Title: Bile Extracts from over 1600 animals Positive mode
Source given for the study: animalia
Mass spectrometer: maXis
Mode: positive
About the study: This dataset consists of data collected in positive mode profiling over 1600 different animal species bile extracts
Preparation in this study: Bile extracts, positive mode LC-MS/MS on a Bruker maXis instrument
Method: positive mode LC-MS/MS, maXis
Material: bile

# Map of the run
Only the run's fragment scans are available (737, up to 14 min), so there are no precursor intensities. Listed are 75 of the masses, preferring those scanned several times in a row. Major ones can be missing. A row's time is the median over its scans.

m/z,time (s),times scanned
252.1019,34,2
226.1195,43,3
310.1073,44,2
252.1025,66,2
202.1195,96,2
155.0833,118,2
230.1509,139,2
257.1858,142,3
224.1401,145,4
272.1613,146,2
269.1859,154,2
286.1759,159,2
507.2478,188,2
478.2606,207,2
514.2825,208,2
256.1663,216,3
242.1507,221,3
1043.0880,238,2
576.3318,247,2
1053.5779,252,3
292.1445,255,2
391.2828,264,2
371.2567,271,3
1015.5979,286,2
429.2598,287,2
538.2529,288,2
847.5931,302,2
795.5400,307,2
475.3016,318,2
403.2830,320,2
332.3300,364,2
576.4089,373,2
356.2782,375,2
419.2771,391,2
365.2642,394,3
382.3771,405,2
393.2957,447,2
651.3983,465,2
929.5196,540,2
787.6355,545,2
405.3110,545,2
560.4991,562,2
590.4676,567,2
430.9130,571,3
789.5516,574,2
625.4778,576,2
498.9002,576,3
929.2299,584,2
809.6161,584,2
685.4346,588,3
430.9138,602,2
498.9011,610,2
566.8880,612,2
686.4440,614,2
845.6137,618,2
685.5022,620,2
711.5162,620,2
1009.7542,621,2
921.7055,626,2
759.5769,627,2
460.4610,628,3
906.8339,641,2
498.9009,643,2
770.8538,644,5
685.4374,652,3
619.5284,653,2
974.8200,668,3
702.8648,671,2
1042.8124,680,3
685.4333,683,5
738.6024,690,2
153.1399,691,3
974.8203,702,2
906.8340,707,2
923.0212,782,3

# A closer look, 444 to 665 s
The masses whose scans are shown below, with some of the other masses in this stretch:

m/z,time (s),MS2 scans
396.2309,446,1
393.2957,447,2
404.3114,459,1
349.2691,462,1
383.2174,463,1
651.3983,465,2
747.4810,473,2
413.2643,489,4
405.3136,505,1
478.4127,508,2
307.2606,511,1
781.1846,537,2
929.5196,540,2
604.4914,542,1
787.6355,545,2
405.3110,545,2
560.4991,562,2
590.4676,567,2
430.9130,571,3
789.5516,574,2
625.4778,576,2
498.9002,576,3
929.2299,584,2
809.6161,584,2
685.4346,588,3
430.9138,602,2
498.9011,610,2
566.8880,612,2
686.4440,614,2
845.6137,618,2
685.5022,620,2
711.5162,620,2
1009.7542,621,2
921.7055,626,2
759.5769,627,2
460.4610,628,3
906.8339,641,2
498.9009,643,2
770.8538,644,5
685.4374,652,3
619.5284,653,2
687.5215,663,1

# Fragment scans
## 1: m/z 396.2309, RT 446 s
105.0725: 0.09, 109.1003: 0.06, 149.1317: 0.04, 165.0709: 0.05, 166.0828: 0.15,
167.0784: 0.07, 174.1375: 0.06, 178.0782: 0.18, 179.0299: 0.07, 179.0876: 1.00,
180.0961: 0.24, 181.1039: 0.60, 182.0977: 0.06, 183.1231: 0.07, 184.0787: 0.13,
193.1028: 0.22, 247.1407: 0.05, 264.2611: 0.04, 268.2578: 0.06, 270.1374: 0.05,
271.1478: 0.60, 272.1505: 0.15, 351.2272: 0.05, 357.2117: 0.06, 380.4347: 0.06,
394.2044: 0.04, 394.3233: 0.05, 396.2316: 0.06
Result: Ranked ion formulas (unconfirmed): C20H34N3O3S+ 0.10.

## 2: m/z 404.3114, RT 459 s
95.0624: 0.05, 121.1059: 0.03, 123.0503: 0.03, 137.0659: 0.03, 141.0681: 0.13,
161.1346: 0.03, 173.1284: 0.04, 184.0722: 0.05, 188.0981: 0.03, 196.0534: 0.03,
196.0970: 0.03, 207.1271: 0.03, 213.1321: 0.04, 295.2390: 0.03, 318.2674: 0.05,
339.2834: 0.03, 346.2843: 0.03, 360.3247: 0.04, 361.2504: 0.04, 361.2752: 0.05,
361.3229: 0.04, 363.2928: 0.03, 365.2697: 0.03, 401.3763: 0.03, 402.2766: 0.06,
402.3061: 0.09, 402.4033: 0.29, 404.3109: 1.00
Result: Precursor loses CO2 to 360.3247. By mass alone: 95.0624 C5H7N2+.

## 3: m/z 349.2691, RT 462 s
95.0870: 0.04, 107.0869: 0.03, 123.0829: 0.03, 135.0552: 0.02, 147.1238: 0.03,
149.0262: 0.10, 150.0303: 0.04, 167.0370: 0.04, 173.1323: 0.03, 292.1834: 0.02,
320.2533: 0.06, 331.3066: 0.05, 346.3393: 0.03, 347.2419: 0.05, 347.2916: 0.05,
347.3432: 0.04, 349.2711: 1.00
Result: Ion formula probably C22H37O3+. A better scan would help confirm this.

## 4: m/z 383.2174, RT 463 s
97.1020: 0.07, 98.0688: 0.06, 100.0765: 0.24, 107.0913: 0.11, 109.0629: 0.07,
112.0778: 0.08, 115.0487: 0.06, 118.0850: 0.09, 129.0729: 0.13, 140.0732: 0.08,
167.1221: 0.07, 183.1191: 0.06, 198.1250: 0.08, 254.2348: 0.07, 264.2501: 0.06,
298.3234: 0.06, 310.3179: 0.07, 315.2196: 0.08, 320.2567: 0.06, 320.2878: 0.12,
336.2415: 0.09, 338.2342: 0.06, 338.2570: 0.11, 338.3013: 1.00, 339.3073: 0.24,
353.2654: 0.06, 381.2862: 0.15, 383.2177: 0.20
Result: By mass alone: 118.0850 C5H12NO2+, 97.1020 C7H13+.

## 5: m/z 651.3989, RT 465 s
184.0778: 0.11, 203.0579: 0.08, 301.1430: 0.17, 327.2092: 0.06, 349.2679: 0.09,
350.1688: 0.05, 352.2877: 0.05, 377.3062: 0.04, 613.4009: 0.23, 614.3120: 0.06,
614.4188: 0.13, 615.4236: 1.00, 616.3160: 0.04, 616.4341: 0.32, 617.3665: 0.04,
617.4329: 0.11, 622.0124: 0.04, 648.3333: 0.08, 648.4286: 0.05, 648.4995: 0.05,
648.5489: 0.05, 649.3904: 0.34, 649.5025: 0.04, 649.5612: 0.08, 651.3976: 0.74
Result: Ion C35H61ClNaO7+, likely [M+Na]+ of C35H61ClO7; structure open. A better scan would help confirm this.
Annotated peaks: 651.3976 C35H61ClNaO7+ precursor | 615.4236 C35H60NaO7+ (HCl lost)
Possible structures for C35H61ClO7 [M+Na]+ (probability): CCC(CCC(C)C1CCC2C3CC(Cl)C4(O)CC(OC5OC(CO)C(O)C(O)C5O)CCC4(C)C3CCC12C)C(C)C: 37% | not listed: 63%

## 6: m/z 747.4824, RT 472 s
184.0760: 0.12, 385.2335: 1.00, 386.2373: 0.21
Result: Ion formula C44H68NaO8+; adduct and structure open.
Annotated peaks: 385.2335 C22H34NaO4+

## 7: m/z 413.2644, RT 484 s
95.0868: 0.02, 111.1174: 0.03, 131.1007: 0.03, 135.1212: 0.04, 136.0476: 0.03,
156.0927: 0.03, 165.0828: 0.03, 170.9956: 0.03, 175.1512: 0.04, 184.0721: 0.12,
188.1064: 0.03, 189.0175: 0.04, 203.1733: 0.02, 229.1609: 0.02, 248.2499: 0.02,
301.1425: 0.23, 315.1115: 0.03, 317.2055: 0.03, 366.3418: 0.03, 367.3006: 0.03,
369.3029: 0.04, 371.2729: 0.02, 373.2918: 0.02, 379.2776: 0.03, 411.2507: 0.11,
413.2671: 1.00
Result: Precursor loses H2S to 379.2776. By mass alone: 111.1174 C8H15+, 95.0868 C7H11+.

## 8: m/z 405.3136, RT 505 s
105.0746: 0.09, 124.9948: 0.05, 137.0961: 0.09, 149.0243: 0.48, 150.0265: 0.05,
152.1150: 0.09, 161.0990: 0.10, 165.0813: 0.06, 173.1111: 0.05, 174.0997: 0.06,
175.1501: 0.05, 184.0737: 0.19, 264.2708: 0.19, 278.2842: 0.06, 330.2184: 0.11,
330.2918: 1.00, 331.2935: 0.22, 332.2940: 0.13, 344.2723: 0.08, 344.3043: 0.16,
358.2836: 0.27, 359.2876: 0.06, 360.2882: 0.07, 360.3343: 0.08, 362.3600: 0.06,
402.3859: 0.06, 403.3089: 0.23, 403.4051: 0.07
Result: Ion formula probably C27H42NaO+. This ion alone may not settle the call.

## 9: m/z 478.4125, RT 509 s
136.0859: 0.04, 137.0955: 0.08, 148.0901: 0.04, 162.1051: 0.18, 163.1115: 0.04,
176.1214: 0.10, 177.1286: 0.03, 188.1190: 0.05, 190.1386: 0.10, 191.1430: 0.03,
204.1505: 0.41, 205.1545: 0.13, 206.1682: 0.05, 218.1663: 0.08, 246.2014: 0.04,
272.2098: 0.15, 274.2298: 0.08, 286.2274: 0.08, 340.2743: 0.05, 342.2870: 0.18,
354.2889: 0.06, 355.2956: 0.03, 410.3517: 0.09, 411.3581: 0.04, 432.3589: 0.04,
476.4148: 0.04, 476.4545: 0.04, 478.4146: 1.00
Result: Precursor loses C5H8 to 410.3517.

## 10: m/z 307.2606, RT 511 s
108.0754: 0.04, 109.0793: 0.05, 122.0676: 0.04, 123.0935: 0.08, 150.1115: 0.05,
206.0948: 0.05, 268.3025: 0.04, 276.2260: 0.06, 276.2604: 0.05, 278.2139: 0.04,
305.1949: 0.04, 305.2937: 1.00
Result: Ion formula C18H36NaO2+; adduct and structure open. This ion alone may not settle the call. Much of the strong signal is not assigned to this ion.

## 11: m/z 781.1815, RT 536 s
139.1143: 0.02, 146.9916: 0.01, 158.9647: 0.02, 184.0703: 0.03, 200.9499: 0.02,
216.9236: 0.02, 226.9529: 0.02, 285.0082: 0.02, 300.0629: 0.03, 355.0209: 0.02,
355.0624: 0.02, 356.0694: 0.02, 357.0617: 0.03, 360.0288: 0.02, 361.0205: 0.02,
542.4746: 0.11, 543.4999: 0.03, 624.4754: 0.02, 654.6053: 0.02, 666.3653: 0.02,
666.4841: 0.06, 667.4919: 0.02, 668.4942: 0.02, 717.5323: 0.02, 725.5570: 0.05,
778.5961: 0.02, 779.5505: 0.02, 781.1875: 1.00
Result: Likely siloxane background ion. A better scan would help confirm this.

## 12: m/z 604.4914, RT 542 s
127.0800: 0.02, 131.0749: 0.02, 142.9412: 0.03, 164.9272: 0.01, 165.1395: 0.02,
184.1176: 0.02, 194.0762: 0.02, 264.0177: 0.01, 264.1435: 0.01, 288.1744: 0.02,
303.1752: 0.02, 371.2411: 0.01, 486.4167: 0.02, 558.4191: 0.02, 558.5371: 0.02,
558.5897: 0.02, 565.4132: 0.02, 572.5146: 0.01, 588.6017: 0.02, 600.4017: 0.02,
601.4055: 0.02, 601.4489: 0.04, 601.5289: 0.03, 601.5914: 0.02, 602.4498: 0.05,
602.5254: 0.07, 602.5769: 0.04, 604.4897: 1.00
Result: Ion formula probably C35H67NNaO5+. This ion alone may not settle the call.

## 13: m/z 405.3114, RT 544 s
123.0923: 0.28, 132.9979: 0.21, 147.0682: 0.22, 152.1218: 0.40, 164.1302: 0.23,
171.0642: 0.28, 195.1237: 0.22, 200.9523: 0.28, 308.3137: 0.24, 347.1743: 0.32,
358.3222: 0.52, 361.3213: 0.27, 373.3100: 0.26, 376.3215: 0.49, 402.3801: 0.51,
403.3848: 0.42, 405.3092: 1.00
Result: Ion formula probably C27H42NaO+. This ion alone may not settle the call.

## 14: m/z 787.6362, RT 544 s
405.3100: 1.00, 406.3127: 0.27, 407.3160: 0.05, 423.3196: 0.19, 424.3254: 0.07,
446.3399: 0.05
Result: Ion formula C54H84NaO2+; adduct and structure open. Class: Steroids and steroid derivatives.
Annotated peaks: 405.3100 C27H42NaO+

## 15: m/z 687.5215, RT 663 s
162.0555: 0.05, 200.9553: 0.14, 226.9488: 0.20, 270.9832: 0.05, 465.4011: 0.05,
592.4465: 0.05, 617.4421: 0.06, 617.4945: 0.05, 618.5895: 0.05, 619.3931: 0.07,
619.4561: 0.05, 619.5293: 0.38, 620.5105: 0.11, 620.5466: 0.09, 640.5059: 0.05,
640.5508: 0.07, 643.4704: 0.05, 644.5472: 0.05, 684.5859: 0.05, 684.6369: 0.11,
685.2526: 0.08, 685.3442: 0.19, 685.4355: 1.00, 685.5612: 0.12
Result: Likely inorganic or metal-containing ion. A better scan would help confirm this.

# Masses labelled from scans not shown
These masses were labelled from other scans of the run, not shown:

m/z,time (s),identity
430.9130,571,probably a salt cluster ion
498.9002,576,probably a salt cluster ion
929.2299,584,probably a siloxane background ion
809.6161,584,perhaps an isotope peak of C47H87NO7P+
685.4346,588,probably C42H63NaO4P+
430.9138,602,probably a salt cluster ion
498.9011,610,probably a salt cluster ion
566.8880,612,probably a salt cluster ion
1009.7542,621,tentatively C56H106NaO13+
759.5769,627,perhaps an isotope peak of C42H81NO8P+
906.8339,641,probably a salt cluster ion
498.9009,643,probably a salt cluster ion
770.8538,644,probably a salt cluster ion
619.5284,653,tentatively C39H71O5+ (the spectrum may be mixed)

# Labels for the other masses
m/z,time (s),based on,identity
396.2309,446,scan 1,no label
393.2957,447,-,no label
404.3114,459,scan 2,no label
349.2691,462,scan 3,tentatively C22H37O3+
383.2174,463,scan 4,no label
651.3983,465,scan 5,probably C35H61ClO7 [M+Na]+
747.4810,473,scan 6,C44H68NaO8+
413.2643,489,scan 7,no label
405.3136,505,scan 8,tentatively C27H42NaO+
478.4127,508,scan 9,no label
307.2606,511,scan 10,probably C18H36NaO2+ (the spectrum may be mixed)
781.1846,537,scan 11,probably a siloxane background ion
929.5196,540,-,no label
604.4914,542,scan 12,tentatively C35H67NNaO5+
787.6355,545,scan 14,C54H84NaO2+
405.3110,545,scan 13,tentatively C27H42NaO+
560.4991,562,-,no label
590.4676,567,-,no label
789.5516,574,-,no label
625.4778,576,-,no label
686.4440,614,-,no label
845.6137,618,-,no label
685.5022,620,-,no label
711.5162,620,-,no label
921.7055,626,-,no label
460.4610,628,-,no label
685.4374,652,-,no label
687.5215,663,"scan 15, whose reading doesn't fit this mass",no label